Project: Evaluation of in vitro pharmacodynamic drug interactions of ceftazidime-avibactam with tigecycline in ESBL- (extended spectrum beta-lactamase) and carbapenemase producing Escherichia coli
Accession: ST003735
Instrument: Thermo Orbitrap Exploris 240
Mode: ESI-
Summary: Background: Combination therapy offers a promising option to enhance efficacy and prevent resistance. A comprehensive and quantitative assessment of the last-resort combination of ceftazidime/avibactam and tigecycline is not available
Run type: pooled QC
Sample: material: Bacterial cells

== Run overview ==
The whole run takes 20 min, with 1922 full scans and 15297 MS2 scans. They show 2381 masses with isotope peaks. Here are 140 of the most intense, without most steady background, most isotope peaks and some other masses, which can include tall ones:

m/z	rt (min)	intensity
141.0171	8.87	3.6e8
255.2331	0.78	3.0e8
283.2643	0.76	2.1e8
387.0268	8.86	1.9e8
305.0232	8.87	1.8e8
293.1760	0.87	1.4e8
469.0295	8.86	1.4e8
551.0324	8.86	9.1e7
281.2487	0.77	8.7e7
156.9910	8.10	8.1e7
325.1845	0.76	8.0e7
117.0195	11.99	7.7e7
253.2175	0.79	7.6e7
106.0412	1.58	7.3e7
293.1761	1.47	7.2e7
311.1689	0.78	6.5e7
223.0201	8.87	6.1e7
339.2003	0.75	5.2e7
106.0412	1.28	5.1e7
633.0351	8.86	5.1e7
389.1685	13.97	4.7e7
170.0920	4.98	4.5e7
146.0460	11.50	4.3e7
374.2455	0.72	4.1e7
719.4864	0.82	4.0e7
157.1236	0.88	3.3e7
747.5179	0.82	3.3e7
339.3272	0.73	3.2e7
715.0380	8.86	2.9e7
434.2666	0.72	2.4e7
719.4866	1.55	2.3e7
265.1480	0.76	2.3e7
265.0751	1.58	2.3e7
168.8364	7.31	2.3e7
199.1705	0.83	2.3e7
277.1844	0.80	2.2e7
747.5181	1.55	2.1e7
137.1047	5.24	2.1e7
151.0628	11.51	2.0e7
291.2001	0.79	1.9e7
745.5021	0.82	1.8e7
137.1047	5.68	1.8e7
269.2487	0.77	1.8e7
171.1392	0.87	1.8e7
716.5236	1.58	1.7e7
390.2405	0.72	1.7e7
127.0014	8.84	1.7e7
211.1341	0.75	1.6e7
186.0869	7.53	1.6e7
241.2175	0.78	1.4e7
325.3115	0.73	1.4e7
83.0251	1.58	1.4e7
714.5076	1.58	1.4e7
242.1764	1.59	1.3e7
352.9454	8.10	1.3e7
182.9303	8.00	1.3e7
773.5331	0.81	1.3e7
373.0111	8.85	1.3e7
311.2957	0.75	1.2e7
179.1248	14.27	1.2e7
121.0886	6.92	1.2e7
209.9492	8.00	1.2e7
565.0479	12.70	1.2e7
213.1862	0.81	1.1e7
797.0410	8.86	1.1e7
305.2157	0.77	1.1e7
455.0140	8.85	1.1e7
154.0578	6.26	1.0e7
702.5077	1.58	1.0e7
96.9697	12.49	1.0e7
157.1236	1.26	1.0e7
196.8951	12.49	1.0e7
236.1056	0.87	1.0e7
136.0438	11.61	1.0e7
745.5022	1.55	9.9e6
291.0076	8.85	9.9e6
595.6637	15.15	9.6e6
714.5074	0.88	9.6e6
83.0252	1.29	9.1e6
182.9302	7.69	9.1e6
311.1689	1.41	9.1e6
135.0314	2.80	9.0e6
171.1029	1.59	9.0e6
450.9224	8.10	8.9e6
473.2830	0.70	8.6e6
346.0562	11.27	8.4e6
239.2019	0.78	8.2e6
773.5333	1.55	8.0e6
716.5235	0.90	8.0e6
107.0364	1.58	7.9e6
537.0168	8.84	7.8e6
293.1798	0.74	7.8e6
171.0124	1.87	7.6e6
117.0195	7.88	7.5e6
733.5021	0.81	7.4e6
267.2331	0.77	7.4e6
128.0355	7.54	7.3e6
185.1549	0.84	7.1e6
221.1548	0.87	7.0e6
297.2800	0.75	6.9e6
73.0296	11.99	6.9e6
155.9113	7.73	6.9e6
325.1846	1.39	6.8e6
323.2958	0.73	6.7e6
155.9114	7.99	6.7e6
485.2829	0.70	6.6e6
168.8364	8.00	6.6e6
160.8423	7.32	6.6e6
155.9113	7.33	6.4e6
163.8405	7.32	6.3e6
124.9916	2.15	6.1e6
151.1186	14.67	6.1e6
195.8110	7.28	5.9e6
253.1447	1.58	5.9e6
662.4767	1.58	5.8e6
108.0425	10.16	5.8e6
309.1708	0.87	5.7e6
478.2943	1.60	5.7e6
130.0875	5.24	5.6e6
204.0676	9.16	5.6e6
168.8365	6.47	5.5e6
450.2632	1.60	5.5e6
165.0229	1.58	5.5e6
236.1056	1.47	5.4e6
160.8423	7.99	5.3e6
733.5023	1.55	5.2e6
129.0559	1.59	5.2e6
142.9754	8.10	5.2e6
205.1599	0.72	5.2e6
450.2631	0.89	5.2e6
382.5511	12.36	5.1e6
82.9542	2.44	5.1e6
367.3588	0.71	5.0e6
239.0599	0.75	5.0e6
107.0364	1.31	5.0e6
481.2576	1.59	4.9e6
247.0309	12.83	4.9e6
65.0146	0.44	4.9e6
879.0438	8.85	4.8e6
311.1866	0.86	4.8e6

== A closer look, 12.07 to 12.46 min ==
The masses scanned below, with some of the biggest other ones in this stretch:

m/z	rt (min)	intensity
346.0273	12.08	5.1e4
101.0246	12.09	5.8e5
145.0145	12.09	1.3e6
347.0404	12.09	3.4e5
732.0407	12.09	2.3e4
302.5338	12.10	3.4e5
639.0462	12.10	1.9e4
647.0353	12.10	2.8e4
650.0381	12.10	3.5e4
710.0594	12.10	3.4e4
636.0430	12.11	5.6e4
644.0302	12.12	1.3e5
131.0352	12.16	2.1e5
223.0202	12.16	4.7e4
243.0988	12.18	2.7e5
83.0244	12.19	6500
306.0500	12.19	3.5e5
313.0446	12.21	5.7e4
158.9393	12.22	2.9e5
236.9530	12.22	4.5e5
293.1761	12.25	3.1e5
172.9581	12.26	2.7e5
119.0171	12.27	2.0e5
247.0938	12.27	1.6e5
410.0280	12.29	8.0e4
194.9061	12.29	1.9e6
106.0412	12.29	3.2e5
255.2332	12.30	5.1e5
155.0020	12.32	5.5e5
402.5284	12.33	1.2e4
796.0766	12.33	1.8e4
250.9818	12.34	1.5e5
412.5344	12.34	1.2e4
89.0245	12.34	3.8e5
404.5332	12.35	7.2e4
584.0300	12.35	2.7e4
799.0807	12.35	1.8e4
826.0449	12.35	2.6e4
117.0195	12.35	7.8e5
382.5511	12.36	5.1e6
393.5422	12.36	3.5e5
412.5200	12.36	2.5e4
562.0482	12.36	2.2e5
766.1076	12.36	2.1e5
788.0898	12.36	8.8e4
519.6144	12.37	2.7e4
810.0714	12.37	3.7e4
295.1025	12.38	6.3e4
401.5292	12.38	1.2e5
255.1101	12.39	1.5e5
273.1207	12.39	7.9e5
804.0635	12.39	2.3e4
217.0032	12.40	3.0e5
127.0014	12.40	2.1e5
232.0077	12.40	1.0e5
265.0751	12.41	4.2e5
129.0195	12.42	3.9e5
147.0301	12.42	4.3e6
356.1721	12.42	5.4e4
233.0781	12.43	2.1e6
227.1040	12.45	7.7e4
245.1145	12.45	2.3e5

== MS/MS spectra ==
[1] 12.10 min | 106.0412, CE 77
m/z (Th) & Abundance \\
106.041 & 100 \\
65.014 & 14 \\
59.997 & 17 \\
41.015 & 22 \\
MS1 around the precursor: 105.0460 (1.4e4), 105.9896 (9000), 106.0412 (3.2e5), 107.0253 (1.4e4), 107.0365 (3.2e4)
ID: Likely formula C5H5N3 ([M-H]-, ion C5H4N3-). (p = 0.94).
Peaks:
- m/z 65.014 C3HN2- (C2H3N lost)
- m/z 106.041 precursor

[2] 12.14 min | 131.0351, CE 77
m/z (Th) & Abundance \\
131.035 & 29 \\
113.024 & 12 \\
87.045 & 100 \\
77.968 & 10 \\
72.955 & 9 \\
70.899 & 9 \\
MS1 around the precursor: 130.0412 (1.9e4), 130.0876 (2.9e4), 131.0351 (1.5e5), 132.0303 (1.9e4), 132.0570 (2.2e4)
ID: The ion is C5H7O4-. (p = 1.00). Class: Fatty Acyls.
Peaks:
- m/z 87.045 C4H7O2- (CO2 lost)
- m/z 113.024 C5H5O3- (H2O lost)
- m/z 131.035 precursor

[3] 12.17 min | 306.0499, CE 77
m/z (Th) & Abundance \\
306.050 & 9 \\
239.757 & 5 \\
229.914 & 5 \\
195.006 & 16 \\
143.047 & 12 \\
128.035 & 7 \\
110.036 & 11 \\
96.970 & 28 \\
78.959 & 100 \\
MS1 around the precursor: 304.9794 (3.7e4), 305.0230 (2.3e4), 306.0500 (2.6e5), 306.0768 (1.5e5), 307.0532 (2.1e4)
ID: Best structure, with high confidence: 2'-deoxycytidine 5'-monophosphate, Nc1ccn(C2CC(O)C(COP(=O)(O)O)O2)c(=O)n1 (C9H14N3O7P, [M-H]-). (p = 0.93). Class: Pyrimidine nucleotides.
Peaks:
- m/z 78.959 O3P- metaphosphate
- m/z 96.970 H2O4P- dihydrogen phosphate
- m/z 110.036 C4H4N3O- (*n1ccc(N)nc1=O)
- m/z 128.035 C5H6NO3-
- m/z 143.047 C5H7N2O3-
- m/z 195.006 C5H8O6P- (*C1CC(O)C(COP(=O)(O)O)O1)
- m/z 306.050 precursor
Chance of each structure for C9H14N3O7P [M-H]-:
- 2'-deoxycytidine 5'-monophosphate, Nc1ccn(C2CC(O)C(COP(=O)(O)O)O2)c(=O)n1 0.93
- not listed 0.07

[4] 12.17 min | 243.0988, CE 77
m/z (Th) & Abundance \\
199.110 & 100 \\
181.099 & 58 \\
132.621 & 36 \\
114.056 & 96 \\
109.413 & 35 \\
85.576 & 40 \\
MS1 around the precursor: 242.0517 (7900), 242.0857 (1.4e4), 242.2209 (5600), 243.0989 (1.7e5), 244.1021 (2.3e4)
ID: [M-H]- of C10H16N2O5; a weak lead is Prolylglutamic acid, O=C(O)CCC(NC(=O)C1CCCN1)C(=O)O or something close to it. (p = 0.54). Class: Carboxylic acids and derivatives.
Peaks:
- m/z 114.056 C5H8NO2-
- m/z 181.099 C9H13N2O2- (CH2O3 lost)
- m/z 199.110 C9H15N2O3- (CO2 lost)

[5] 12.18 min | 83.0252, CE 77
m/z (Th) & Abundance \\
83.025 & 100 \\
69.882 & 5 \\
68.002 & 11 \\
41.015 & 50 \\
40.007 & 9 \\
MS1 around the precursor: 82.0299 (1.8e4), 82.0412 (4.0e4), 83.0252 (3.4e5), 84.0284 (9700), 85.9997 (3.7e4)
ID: Likely formula C3H4N2O ([M-H]-, ion C3H3N2O-). (p = 0.99).
Peaks:
- m/z 68.002 C2N2O-•
- m/z 83.025 precursor
Chance of each structure for C3H4N2O [M-H]-:
- N-cyanoacetamide, CC(=O)NC#N 0.43
- not listed 0.57

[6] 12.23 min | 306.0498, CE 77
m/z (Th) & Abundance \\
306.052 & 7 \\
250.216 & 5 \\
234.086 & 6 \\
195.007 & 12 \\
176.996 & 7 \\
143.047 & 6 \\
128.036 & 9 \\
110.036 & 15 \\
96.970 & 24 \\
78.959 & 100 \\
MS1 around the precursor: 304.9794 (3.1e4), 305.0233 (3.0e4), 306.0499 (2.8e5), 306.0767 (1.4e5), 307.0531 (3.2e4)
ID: [M-H]-, C9H14N3O7P, Nc1ccn(C2CC(O)C(COP(=O)(O)O)O2)c(=O)n1, 2'-deoxycytidine 5'-monophosphate [level 2]. Belongs to Nucleosides, nucleotides, and analogues > Pyrimidine nucleotides.
Peaks:
- m/z 78.959 O3P- metaphosphate
- m/z 96.970 H2O4P- dihydrogen phosphate
- m/z 110.036 C4H4N3O- (*n1ccc(N)nc1=O)
- m/z 176.996 C5H6O5P-
- m/z 195.007 C5H8O6P- (*C1CC(O)C(COP(=O)(O)O)O1)
- m/z 306.052 precursor

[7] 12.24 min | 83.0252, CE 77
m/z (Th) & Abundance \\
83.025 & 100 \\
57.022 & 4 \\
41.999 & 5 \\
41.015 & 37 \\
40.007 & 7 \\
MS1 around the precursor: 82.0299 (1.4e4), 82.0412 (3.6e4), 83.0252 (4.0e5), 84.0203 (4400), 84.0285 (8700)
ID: Likely formula C3H4N2O ([M-H]-, ion C3H3N2O-). (p = 0.98).
Peaks:
- m/z 41.999 CNO- (C2H3N lost)
- m/z 83.025 precursor
Chance of each structure for C3H4N2O [M-H]-:
- N-cyanoacetamide, CC(=O)NC#N 0.32
- not listed 0.68

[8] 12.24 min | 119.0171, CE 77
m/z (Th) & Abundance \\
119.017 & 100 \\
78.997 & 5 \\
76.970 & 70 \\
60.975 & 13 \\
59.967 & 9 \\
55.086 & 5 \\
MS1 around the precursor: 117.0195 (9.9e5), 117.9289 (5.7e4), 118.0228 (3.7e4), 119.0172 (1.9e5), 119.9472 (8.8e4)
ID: Tentative composition C4H7O2S-. (p = 0.51).
Peaks:
- m/z 60.975 CHOS- (C3H6O lost)
- m/z 76.970 CHO2S- (C3H6 lost)
- m/z 119.017 precursor

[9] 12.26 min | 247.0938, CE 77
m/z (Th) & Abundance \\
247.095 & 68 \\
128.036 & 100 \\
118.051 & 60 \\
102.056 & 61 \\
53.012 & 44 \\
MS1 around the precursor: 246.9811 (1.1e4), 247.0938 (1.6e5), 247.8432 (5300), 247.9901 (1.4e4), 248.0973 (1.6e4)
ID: The ion is C9H15N2O6-. (p = 0.97). Class: Carboxylic acids and derivatives.
Peaks:
- m/z 102.056 C4H8NO2-
- m/z 118.051 C4H8NO3-
- m/z 128.036 C5H6NO3-
- m/z 247.095 precursor

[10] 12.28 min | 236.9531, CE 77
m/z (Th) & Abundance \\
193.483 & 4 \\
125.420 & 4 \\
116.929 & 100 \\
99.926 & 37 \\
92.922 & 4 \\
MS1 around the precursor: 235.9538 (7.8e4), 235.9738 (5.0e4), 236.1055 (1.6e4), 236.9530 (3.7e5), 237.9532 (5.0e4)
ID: Likely metal adduct ion. (p = 0.53)

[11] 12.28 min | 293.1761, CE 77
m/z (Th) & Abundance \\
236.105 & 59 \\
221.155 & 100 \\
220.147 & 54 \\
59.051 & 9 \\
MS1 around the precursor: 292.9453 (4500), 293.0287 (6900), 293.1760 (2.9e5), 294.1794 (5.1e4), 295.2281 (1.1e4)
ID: Likely formula C17H26O4 ([M-H]-, ion C17H25O4-). (p = 0.97).
Peaks:
- m/z 59.051 C3H7O-
- m/z 220.147 C14H20O2-•
- m/z 221.155 C14H21O2- (C3H4O2 lost)
- m/z 236.105 C13H16O4-•
Chance of each structure for C17H26O4 [M-H]-:
- CC(C)(C)C1=CC(O)(CCC(=O)O)C=C(C(C)(C)C)C1=O 0.36
- CCOC(=O)C1=CC(O)(C(C)(C)C)C(=O)C(C(C)(C)C)=C1 0.04
- (3,5-ditert-butyl-4-hydroxyphenyl) 3-hydroxypropanoate, CC(C)(C)c1cc(OC(=O)CCO)cc(C(C)(C)C)c1O 0.04
- not listed 0.56

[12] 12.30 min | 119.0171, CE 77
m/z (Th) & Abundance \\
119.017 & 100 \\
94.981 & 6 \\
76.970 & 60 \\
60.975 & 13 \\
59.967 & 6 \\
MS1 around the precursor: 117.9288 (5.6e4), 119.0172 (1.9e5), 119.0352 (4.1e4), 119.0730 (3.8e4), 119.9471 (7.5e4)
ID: Tentative composition C4H7O2S-. (p = 0.51). Class: Sulfonyls.
Peaks:
- m/z 60.975 CHOS- (C3H6O lost)
- m/z 76.970 CHO2S- (C3H6 lost)
- m/z 119.017 precursor

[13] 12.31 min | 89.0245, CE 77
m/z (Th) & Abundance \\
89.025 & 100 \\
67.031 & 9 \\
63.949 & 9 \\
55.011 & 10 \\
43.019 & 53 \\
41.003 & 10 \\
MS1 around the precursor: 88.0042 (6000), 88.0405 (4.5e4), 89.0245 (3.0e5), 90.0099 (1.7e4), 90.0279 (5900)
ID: The ion is C3H5O3-. (p = 1.00).
Peaks:
- m/z 41.003 C2HO- (CH4O2 lost)
- m/z 43.019 C2H3O- (CH2O2 lost)
- m/z 89.025 precursor

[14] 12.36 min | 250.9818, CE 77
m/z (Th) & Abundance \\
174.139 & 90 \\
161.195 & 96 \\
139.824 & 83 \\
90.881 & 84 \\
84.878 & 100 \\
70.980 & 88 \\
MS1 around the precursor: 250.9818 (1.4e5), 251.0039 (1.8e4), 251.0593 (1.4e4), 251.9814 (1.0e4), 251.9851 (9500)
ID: Likely inorganic or metal-containing ion. (p = 0.65)

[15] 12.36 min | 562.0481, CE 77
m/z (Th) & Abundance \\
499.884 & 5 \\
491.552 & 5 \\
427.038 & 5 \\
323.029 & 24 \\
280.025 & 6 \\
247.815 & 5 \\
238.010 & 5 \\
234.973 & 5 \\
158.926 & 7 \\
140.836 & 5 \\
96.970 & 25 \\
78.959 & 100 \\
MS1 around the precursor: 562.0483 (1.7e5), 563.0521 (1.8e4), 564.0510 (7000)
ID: Likely formula C15H23N3O16P2 ([M-H]-, ion C15H22N3O16P2-). (p = 0.97).
Peaks:
- m/z 78.959 O3P-
- m/z 96.970 H2O4P-
- m/z 323.029 C9H12N2O9P-
Chance of each structure for C15H23N3O16P2 [M-H]-:
- UDP-4-deoxy-4-formamido-arabinopyranose, O=CNC1COC(OP(=O)(O)OP(=O)(O)OCC2OC(n3ccc(=O)[nH]c3=O)C(O)C2O)C(O)C1O 0.15
- not listed 0.85

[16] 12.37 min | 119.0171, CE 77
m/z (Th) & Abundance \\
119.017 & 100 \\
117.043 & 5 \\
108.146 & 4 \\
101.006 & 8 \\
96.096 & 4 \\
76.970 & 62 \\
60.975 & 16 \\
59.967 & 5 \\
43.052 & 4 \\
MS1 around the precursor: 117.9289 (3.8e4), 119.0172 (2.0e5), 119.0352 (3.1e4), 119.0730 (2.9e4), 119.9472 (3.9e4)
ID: Tentative composition C4H7O2S-. (p = 0.51).
Peaks:
- m/z 60.975 CHOS- (C3H6O lost)
- m/z 76.970 CHO2S- (C3H6 lost)
- m/z 101.006 C4H5OS- (H2O lost)
- m/z 119.017 precursor

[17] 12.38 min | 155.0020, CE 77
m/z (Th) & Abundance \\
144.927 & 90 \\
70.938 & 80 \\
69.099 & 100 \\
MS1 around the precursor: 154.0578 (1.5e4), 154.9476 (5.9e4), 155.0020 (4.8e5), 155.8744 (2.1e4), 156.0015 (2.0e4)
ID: Tentative composition C3H7O5S-. This scan alone may not settle the call.

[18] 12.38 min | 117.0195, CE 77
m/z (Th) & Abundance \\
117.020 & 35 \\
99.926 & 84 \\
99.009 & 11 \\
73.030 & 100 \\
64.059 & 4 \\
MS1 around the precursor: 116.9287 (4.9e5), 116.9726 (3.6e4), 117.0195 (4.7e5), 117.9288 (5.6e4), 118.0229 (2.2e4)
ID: Tentatively Succinic acid, O=C(O)CCC(=O)O (C4H6O4, [M-H]-). (p = 0.60) The spectrum may be mixed.
Peaks:
- m/z 73.030 C3H5O2- (CO2 lost)
- m/z 99.009 C4H3O3- (H2O lost)
- m/z 117.020 precursor
Chance of each structure for C4H6O4 [M-H]-:
- Succinic acid, O=C(O)CCC(=O)O 0.60
- not listed 0.40

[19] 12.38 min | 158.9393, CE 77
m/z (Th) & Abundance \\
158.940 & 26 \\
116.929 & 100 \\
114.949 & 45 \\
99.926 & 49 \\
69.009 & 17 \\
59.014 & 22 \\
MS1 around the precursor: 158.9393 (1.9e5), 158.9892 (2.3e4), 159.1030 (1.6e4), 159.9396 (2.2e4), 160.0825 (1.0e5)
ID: Likely inorganic or metal-containing ion. (p = 0.80)

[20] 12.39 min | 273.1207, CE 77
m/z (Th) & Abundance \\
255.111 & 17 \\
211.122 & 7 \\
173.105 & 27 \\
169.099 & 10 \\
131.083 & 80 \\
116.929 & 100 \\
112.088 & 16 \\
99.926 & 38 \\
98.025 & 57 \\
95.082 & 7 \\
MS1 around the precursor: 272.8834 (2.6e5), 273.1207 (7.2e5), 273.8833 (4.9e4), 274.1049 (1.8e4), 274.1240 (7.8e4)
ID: Likely formula C10H18N4O5 ([M-H]-, ion C10H17N4O5-). (p = 0.99). Class: Carboxylic acids and derivatives.
Peaks:
- m/z 98.025 C4H4NO2-
- m/z 112.088 C5H10N3-
- m/z 131.083 C5H11N2O2-
- m/z 169.099 C8H13N2O2-
- m/z 173.105 C6H13N4O2-
Chance of each structure for C10H18N4O5 [M-H]-:
- 5-carbamimidamido-2-(3-carboxypropanoylamino)pentanoic acid, NC(N)=NCCCC(NC(=O)CCC(=O)O)C(=O)O 0.37
- not listed 0.63

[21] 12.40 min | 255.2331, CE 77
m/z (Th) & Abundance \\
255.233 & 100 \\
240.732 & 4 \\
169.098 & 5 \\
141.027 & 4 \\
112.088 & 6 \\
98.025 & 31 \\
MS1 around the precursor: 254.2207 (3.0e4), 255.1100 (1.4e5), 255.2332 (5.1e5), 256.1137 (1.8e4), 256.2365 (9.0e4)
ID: Tentative composition C16H31O2-. May be an in-source fragment.

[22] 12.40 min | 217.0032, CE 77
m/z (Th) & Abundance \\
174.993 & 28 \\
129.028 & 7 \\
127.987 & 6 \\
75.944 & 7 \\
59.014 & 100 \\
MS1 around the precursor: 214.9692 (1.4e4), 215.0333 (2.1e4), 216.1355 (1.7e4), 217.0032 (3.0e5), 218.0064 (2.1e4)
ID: Mass differences fit C2H2O to 174.993. Ranked ion formulas (unconfirmed): C5H5N4O4S- 0.13; C4H11O6P2- 0.12.

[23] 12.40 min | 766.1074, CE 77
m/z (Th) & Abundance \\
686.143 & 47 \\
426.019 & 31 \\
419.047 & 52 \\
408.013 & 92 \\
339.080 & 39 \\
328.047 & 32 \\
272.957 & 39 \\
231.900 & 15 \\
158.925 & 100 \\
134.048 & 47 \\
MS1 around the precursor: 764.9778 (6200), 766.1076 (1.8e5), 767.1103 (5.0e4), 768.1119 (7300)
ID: [M-H]- of C21H36N7O16P3S, probably Coenzyme a, CC(C)(COP(=O)(O)OP(=O)(O)OCC1OC(n2cnc3c(N)ncnc32)C(O)C1OP(=O)(O)O)C(O)C(=O)NCCC(=O)NCCS. (p = 0.75). Class: Purine nucleotides.
Peaks:
- m/z 134.048 C5H4N5- deprotonated adenine
- m/z 686.143 C21H34N7O13P2S- (HPO3 lost)
Chance of each structure for C21H36N7O16P3S [M-H]-:
- Coenzyme a, CC(C)(COP(=O)(O)OP(=O)(O)OCC1OC(n2cnc3c(N)ncnc32)C(O)C1OP(=O)(O)O)C(O)C(=O)NCCC(=O)NCCS 0.75
- not listed 0.25

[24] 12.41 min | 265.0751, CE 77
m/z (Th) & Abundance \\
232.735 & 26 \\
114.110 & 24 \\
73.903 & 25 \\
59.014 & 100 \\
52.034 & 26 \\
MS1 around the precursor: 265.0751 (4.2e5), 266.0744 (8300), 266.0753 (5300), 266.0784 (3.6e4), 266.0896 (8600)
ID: Tentative composition C10H17O6S-. This scan alone may not settle the call. Much of the strong signal is not assigned to this ion.

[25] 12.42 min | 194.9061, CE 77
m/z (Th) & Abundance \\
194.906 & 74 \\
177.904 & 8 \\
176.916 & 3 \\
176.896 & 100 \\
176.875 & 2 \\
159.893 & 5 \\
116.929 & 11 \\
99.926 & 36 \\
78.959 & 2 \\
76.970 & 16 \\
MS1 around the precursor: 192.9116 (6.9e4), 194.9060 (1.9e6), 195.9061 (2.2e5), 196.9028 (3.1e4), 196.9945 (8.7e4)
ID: Likely inorganic or metal-containing ion. (p = 0.80)

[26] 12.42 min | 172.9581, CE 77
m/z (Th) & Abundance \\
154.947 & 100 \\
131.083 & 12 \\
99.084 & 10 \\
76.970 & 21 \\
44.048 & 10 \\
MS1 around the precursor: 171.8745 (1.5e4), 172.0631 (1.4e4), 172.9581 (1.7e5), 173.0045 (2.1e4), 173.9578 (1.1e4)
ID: Tentative composition C2H5O5S2-. This scan alone may not settle the call. (p = 0.82).
Peaks:
- m/z 76.970 CHO2S- (CH4O3S lost)
- m/z 154.947 C2H3O4S2- (H2O lost)

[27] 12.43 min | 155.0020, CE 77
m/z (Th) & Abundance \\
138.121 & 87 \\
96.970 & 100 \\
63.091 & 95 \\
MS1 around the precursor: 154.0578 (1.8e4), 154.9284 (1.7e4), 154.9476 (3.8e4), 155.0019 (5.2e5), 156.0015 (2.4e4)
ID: Tentative composition C3H7O5S-. This scan alone may not settle the call.

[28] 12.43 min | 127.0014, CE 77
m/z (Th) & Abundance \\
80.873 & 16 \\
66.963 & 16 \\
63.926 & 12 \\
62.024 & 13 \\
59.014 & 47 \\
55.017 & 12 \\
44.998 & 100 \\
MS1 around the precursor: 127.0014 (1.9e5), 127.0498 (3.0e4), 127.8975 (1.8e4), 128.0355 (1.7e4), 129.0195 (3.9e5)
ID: Reads as salt cluster ion (C3H4O4Na-). (p = 0.96)

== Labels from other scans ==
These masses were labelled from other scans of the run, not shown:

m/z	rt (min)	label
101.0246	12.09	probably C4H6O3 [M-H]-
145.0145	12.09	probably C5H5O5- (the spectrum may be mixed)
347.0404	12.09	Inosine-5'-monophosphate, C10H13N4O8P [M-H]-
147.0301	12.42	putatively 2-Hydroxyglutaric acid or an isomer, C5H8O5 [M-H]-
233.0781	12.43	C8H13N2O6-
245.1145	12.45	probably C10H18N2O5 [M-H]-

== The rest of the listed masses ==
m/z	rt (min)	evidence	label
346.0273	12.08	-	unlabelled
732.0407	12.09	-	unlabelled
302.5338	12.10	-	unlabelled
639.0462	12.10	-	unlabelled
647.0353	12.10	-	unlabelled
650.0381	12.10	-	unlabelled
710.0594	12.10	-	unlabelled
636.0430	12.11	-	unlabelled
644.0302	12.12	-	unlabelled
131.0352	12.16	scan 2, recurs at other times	C5H7O4- (perhaps background, or a peak's tail)
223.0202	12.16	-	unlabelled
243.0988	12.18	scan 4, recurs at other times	tentatively Prolylglutamic acid or an isomer, C10H16N2O5 [M-H]- (perhaps background, or a peak's tail)
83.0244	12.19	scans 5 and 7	probably C3H4N2O [M-H]-
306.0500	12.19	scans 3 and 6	2'-deoxycytidine 5'-monophosphate, C9H14N3O7P [M-H]-
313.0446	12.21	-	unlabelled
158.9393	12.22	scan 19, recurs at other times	probably an inorganic or metal-containing ion (perhaps background, or a peak's tail)
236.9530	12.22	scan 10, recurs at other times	probably a metal adduct ion (perhaps background, or a peak's tail)
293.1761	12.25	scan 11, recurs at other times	probably C17H26O4 [M-H]- (perhaps background, or a peak's tail)
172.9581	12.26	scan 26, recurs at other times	tentatively C2H5O5S2- (perhaps background, or a peak's tail)
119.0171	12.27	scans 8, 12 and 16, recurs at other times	tentatively C4H7O2S- (perhaps background, or a peak's tail)
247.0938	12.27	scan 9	C9H15N2O6-
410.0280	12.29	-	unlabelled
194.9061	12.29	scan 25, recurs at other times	probably an inorganic or metal-containing ion (perhaps background, or a peak's tail)
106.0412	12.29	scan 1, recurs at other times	probably C5H5N3 [M-H]- (perhaps background, or a peak's tail)
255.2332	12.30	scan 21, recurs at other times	tentatively C16H31O2- (perhaps background, or a peak's tail)
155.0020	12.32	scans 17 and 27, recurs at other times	tentatively C3H7O5S- (perhaps background, or a peak's tail)
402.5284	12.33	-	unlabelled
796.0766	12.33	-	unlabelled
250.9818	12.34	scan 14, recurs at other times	probably an inorganic or metal-containing ion (perhaps background, or a peak's tail)
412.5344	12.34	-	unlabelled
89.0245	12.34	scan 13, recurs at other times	C3H5O3- (perhaps background, or a peak's tail)
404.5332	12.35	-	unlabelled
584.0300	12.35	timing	probably [M+Na-2H]- of the molecule that gives 562.0482 (C15H23N3O16P2)
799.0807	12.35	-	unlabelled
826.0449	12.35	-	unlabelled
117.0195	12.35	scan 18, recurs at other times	tentatively Succinic acid, C4H6O4 [M-H]- (the spectrum may be mixed) (perhaps background, or a peak's tail)
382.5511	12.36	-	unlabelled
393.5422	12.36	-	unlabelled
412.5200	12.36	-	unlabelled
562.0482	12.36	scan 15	probably C15H23N3O16P2 [M-H]-
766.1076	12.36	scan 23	likely Coenzyme a, C21H36N7O16P3S [M-H]-
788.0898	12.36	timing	probably [M+Na-2H]- of the molecule that gives 766.1076 (likely Coenzyme a)
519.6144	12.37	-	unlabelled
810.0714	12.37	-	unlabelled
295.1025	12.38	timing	probably [M+Na-2H]- of the molecule that gives 273.1207 (C10H18N4O5)
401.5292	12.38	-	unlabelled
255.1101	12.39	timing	probably [M-H-H2O]- of the molecule that gives 273.1207 (C10H18N4O5)
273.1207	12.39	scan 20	probably C10H18N4O5 [M-H]-
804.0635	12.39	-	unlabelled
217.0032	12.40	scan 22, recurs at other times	unlabelled (perhaps background, or a peak's tail)
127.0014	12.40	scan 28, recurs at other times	probably a salt cluster ion (perhaps background, or a peak's tail)
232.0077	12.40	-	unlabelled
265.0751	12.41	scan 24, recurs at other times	tentatively C10H17O6S- (the spectrum may be mixed) (perhaps background, or a peak's tail)
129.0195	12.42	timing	probably [M-H-H2O]- of the molecule that gives 147.0301 (putatively 2-Hydroxyglutaric acid or an isomer)
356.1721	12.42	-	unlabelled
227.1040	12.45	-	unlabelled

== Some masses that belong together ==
- At 12.36 min, 2 masses probably come from one molecule, likely Coenzyme a (C21H36N7O16P3S): 766.1076 [M-H]- and 788.0898 [M+Na-2H]-.
- At 12.36 min, 2 masses probably come from one molecule, C15H23N3O16P2: 562.0482 [M-H]- and 584.0300 [M+Na-2H]-.
- At 12.39 min, 3 masses probably come from one molecule, C10H18N4O5: 273.1207 [M-H]-, 295.1025 [M+Na-2H]- and 255.1101 [M-H-H2O]-.
- At 12.42 min, 2 masses probably come from one molecule, putatively 2-Hydroxyglutaric acid or an isomer (C5H8O5): 147.0301 [M-H]- and 129.0195 [M-H-H2O]-.